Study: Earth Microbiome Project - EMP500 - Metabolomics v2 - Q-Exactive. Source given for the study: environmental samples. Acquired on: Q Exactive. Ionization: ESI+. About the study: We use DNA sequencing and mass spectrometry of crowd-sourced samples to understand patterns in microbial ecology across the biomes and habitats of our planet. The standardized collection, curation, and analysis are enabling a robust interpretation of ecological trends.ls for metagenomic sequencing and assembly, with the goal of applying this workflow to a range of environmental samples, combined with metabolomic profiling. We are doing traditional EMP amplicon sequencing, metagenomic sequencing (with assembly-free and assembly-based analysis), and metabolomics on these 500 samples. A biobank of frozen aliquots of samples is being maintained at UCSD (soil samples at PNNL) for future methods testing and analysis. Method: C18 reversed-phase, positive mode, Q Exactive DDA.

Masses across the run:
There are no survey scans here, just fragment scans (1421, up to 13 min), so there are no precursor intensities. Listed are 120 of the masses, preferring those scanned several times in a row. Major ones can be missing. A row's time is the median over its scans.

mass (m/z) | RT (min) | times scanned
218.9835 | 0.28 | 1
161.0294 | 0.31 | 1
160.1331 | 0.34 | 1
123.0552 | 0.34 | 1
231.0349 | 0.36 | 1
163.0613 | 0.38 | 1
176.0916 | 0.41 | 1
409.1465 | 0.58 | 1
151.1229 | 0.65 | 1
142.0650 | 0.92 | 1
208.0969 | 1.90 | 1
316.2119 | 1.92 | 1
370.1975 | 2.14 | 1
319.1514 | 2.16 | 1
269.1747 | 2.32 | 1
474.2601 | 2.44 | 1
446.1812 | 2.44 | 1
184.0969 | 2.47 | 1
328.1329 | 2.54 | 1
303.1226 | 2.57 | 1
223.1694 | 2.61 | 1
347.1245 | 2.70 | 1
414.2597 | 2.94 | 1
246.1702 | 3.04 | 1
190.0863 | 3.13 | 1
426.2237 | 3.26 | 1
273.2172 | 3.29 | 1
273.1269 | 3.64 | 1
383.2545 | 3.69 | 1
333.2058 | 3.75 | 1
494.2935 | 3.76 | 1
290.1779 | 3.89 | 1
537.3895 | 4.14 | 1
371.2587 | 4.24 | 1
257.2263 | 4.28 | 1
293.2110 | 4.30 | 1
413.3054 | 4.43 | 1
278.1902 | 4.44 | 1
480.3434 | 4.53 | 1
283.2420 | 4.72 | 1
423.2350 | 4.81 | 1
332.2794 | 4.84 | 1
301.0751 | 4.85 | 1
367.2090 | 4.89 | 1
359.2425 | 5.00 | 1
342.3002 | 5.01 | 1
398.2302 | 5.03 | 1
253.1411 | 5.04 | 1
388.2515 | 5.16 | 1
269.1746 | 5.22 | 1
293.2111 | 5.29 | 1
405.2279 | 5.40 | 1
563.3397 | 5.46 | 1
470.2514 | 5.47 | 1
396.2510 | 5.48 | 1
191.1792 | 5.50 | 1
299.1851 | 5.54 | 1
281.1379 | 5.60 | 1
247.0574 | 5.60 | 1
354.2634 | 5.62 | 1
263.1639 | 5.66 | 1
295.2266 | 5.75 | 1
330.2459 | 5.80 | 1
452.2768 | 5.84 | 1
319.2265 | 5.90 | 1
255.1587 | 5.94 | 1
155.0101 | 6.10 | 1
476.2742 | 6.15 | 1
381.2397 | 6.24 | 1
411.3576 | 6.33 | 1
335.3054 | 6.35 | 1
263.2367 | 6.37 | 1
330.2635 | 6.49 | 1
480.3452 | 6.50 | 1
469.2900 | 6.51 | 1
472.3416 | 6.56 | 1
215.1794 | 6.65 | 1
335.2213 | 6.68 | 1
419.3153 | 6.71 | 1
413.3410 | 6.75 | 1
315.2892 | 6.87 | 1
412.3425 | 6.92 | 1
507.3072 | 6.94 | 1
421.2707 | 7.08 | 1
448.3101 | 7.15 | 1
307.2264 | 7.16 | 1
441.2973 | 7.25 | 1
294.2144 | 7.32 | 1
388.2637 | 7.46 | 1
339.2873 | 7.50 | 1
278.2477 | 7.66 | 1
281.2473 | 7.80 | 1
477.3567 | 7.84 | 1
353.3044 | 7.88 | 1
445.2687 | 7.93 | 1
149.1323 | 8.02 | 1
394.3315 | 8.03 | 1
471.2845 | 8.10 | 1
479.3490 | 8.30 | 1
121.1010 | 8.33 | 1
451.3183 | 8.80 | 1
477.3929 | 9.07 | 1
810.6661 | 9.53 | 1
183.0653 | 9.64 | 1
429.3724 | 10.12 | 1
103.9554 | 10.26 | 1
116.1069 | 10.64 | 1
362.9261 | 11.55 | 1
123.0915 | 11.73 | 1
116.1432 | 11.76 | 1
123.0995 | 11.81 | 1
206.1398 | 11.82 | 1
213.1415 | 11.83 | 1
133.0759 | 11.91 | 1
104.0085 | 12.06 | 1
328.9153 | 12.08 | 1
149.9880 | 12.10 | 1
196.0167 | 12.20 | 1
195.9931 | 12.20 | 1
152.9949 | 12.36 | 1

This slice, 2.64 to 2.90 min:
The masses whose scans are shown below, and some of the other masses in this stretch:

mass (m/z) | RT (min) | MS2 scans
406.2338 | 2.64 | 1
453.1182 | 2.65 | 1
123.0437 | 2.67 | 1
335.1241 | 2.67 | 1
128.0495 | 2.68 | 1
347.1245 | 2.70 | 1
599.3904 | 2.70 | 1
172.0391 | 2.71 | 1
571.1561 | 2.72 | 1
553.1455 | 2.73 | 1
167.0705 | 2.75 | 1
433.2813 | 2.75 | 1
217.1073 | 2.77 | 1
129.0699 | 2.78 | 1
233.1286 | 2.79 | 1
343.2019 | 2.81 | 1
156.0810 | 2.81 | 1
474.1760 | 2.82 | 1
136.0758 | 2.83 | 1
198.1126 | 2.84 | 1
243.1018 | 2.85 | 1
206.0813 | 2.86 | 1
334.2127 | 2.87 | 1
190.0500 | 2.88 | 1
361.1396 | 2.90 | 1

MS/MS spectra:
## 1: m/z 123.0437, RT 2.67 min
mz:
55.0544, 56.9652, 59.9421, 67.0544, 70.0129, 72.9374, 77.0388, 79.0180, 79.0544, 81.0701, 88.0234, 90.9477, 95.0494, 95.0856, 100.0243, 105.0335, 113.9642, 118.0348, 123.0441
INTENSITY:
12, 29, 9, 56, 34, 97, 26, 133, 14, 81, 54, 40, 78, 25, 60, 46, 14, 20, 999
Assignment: C7H7O2+; most likely C7H6O2 as [M+H]+. No structure assigned.

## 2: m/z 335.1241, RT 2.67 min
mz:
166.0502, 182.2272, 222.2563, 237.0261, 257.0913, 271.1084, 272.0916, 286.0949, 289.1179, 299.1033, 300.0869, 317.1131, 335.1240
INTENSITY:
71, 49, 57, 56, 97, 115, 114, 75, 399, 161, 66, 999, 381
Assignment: C16H19N2O6+; most likely C16H18N2O6 as [M+H]+. No structure assigned.
Fragment ions:
166.0502 C8H8NO3+
257.0913 C14H13N2O3+
271.1084 C15H15N2O3+
272.0916 C15H14NO4+
289.1179 C15H17N2O4+
299.1033 C16H15N2O4+
300.0869 C16H14NO5+
317.1131 C16H17N2O5+
335.1240 C16H19N2O6+ (precursor)

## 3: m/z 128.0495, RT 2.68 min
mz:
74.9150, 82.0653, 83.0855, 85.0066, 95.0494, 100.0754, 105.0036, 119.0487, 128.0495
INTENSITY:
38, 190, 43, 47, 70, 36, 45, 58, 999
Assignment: Best ion formula, uncertain: C9H6N+. Another ion of the same compound would help confirm this.

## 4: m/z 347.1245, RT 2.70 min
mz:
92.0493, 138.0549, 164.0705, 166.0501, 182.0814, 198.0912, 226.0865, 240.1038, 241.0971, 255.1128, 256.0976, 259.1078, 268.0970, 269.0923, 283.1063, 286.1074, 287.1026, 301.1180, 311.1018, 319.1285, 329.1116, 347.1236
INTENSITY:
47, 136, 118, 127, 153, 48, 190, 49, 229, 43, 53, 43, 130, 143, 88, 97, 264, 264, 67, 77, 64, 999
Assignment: C17H19N2O6+; most likely C17H18N2O6 as [M+H]+. No structure assigned.
Fragment ions:
92.0493 C6H6N+
138.0549 C7H8NO2+
164.0705 C9H10NO2+
166.0501 C8H8NO3+
182.0814 C9H12NO3+
198.0912 C13H12NO+
226.0865 C14H12NO2+
241.0971 C14H13N2O2+
255.1128 C15H15N2O2+
256.0976 C15H14NO3+
259.1078 C14H15N2O3+
268.0970 C16H14NO3+
269.0923 C15H13N2O3+
286.1074 C16H16NO4+
287.1026 C15H15N2O4+
301.1180 C16H17N2O4+
311.1018 C17H15N2O4+
319.1285 C16H19N2O5+
347.1236 C17H19N2O6+ (precursor)

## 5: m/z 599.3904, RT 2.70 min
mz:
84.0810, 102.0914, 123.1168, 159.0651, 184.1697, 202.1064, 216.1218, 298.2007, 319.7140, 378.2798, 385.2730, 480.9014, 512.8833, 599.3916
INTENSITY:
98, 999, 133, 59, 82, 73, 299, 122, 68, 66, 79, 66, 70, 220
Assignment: Fragments with one fitting formula: 159.0651 C7H11O4+, 123.1168 C9H15+, 102.0914 C5H12NO+, 84.0810 C5H10N+. No confident formula. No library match.

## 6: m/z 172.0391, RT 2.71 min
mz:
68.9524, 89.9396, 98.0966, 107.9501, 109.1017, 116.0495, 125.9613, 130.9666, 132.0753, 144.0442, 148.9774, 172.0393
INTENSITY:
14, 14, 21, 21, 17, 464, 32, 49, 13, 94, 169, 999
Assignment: Best ion formula, uncertain: C10H6NO2+. The call may need more than this one scan.
Fragment ions:
116.0495 C8H6N+
144.0442 C9H6NO+
172.0393 C10H6NO2+ (precursor)

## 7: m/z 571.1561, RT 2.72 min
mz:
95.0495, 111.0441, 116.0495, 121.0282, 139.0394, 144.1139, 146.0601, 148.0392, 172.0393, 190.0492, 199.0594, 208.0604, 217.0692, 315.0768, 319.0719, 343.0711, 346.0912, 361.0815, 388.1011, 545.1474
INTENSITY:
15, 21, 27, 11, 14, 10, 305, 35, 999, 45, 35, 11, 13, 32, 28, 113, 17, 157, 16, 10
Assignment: Tentative formulas, best first: C27H27N2O12+ 0.15. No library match.

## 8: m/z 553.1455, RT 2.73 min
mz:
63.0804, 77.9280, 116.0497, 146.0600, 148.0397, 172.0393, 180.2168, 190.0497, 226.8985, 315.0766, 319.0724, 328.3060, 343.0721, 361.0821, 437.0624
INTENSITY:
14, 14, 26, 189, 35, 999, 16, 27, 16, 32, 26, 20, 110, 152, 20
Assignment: Tentative formulas, best first: C27H25N2O11+ 0.12. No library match.

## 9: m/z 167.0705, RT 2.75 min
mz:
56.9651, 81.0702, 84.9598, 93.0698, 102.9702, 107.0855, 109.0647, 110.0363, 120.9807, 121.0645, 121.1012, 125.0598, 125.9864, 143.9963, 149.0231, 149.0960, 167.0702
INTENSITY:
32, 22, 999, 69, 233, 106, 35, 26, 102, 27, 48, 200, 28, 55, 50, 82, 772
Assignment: C9H11O3+; most likely C9H10O3 as [M+H]+. No structure assigned. Much of the strong signal is not assigned to this ion.

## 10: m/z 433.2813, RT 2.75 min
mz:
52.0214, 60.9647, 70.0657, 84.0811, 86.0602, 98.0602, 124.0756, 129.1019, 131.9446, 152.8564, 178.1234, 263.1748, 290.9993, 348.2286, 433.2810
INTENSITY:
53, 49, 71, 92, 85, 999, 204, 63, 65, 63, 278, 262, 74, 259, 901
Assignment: [M+H]+ of C23H36N4O4; best candidate, uncertain: O=C1CCCN1CCC(CC(CCN1CCCC1=O)N1CCCC1=O)N1CCCC1=O.
Ranked candidates for C23H36N4O4 [M+H]+:
O=C1CCCN1CCC(CC(CCN1CCCC1=O)N1CCCC1=O)N1CCCC1=O (0.69)
none of these (0.31)
Fragment ions:
70.0657 C4H8N+
84.0811 C5H10N+
86.0602 C4H8NO+
98.0602 C5H8NO+
124.0756 C7H10NO+
129.1019 C6H13N2O+
178.1234 C11H16NO+
263.1748 C15H23N2O2+
348.2286 C19H30N3O3+
433.2810 C23H37N4O4+ (precursor)

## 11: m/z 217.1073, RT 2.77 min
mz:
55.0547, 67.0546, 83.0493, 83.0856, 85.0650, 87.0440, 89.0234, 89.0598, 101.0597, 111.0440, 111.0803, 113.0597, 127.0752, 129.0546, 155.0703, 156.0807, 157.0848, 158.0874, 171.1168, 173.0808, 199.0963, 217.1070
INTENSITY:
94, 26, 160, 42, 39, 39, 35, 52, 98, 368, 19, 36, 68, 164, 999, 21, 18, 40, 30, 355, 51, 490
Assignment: Ion formula C10H17O5+; adduct and structure open.
Fragment ions:
55.0547 C4H7+
83.0493 C5H7O+
83.0856 C6H11+
89.0598 C4H9O2+
101.0597 C5H9O2+
111.0440 C6H7O2+
127.0752 C7H11O2+
129.0546 C6H9O3+
155.0703 C8H11O3+
173.0808 C8H13O4+
199.0963 C10H15O4+
217.1070 C10H17O5+ (precursor)

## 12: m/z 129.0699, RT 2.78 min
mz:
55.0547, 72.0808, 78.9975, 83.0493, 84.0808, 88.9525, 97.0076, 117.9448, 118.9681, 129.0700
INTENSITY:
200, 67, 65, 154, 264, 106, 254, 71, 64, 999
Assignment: Fragments with one fitting formula: 55.0547 C4H7+. No confident formula. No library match.

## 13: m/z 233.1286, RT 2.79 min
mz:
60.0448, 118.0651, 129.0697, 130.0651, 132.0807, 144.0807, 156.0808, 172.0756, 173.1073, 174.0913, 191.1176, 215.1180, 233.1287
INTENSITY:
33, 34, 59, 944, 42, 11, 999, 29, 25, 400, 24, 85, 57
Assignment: [M+H]+ of C13H16N2O2; best candidate, uncertain: N-acetyl-l-tryptophanol, CC(=O)NC(CO)Cc1c[nH]c2ccccc12. Likely class: Indoles and derivatives.
Ranked candidates for C13H16N2O2 [M+H]+:
N-acetyl-l-tryptophanol, CC(=O)NC(CO)Cc1c[nH]c2ccccc12 (0.62)
none of these (0.38)
Fragment ions:
129.0697 C10H9+
130.0651 C9H8N+
132.0807 C9H10N+
156.0808 C11H10N+
174.0913 C11H12NO+
215.1180 C13H15N2O+
233.1287 C13H17N2O2+ (precursor)

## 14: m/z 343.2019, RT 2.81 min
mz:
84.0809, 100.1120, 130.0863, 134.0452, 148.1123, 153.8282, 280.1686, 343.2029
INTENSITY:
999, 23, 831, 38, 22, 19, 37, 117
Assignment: C20H27N2O3+; most likely C20H26N2O3 as [M+H]+. No structure assigned.
Fragment ions:
84.0809 C5H10N+
130.0863 C6H12NO2+
343.2029 C20H27N2O3+ (precursor)

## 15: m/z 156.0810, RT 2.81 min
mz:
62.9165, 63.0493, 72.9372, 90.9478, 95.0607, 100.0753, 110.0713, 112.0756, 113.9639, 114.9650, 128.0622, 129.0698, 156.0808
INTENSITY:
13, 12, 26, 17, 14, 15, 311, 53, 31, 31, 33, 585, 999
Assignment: Best ion formula, uncertain: C11H10N+. May be an in-source fragment.
Fragment ions:
129.0698 C10H9+
156.0808 C11H10N+ (precursor)

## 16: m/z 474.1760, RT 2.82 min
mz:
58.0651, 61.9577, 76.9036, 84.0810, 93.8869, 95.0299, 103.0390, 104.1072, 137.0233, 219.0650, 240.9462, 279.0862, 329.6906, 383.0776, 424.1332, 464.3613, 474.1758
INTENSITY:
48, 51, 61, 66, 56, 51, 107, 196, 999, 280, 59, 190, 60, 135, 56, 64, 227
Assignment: Tentative formulas, best first: C24H28NO9+ 0.74. Under C24H28NO9+: assigned product ions: 279.0862 C14H15O6+, 219.0650 C12H11O4+, 137.0233 C7H5O3+, 103.0390 C4H7O3+. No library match.

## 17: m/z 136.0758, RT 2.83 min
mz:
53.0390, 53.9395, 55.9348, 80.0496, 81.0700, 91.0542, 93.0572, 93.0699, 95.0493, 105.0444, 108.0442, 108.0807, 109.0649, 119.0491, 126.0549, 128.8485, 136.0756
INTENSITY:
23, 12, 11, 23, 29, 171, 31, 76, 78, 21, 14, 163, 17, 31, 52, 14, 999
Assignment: Ion formula C8H10NO+; adduct and structure open.
Fragment ions:
53.0390 C4H5+
80.0496 C5H6N+
81.0700 C6H9+
91.0542 C7H7+
93.0699 C7H9+
95.0493 C6H7O+
108.0442 C6H6NO+
108.0807 C7H10N+
109.0649 C7H9O+
119.0491 C8H7O+
136.0756 C8H10NO+ (precursor)

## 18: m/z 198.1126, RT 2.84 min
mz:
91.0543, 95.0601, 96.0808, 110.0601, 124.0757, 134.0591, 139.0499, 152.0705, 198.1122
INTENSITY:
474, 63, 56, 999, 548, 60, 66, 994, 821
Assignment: Ion formula C10H16NO3+; adduct and structure open.
Fragment ions:
91.0543 C7H7+
96.0808 C6H10N+
110.0601 C6H8NO+
124.0757 C7H10NO+
134.0591 C8H8NO+
152.0705 C8H10NO2+
198.1122 C10H16NO3+ (precursor)

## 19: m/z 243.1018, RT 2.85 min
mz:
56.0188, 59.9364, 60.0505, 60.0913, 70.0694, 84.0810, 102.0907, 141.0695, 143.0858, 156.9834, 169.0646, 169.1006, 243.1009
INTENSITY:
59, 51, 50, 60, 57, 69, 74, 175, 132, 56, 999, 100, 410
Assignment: Best ion formula, uncertain: C15H15O3+.
Ranked candidates:
5,6-Dihydroyangonin, COC1=CC(=O)OC(C=Cc2ccc(OC)cc2)C1 as [M+H-H2O]+ (0.08)
methyl 3-(6-methylnaphthalen-2-yl)-3-oxopropanoate, COC(=O)CC(=O)c1ccc2cc(C)ccc2c1 as [M+H]+ (0.06)
ethyl 1,2-dihydrobenzo[e][1]benzofuran-2-carboxylate, CCOC(=O)C1Cc2c(ccc3ccccc23)O1 as [M+H]+ (0.04)
none of these (0.82)
Fragment ions:
141.0695 C11H9+
143.0858 C11H11+
169.0646 C12H9O+
169.1006 C13H13+
243.1009 C15H15O3+ (precursor)

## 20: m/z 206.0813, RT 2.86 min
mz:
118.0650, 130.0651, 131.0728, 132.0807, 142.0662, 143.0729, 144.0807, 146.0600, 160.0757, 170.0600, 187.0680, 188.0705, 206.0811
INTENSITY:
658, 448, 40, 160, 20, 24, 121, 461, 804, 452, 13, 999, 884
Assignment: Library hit: Indolelactic acid; C11H11NO3; [M+H]+; O=C(O)C(O)Cc1c[nH]c2ccccc12. A positional isomer or stereoisomer could give the same spectrum.
Fragment ions:
118.0650 C8H8N+
130.0651 C9H8N+ indolylmethyl (quinolinium)
132.0807 C9H10N+
144.0807 C10H10N+
146.0600 C9H8NO+
160.0757 C10H10NO+
170.0600 C11H8NO+
188.0705 C11H10NO2+
206.0811 C11H12NO3+ (precursor)

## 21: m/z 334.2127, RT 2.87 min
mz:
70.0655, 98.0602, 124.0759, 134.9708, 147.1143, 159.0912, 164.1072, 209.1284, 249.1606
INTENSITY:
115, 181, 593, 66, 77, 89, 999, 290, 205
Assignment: C18H28N3O3+; most likely C18H27N3O3 as [M+H]+. No structure assigned.
Ranked candidates for C18H27N3O3 [M+H]+:
O=C1CCCN1C=CCC(CCN1CCCC1=O)N1CCCC1=O (in silico) (0.07)
O=C1CCCN1C1CC(N2CCCC2=O)CC(N2CCCC2=O)C1 (in silico) (0.03)
none of these (0.90)
Fragment ions:
70.0655 C4H8N+
98.0602 C5H8NO+
124.0759 C7H10NO+
159.0912 C10H11N2+
164.1072 C10H14NO+
209.1284 C11H17N2O2+
249.1606 C14H21N2O2+

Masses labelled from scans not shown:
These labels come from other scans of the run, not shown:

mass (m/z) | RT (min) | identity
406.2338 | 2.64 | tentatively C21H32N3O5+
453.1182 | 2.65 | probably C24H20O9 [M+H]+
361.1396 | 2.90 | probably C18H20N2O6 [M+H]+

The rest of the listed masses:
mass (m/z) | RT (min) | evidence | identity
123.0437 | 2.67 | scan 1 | probably C7H6O2 [M+H]+
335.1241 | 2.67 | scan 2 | probably C16H18N2O6 [M+H]+
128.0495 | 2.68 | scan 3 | tentatively C9H6N+
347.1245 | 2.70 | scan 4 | probably C17H18N2O6 [M+H]+
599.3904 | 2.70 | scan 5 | unlabelled
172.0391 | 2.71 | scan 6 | tentatively C10H6NO2+
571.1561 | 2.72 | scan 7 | unlabelled
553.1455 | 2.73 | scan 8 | unlabelled
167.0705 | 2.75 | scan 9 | probably C9H10O3 [M+H]+ (the spectrum may be mixed)
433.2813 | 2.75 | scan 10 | tentatively O=C1CCCN1CCC(CC(CCN1CCCC1=O)N1CCCC1=O)N1CCCC1=O, C23H36N4O4 [M+H]+, usually a lab contaminant
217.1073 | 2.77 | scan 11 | C10H17O5+
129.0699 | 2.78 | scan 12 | unlabelled
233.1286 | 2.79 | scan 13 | tentatively N-acetyl-l-tryptophanol, C13H16N2O2 [M+H]+
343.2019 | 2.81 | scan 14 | probably C20H26N2O3 [M+H]+
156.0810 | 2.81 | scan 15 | tentatively C11H10N+
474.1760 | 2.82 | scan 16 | unlabelled
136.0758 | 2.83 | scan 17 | C8H10NO+
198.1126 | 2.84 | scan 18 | C10H16NO3+
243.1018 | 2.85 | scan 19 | tentatively C15H15O3+
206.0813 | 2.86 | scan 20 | putatively Indolelactic acid, C11H11NO3 [M+H]+
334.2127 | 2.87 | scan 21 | probably C18H27N3O3 [M+H]+
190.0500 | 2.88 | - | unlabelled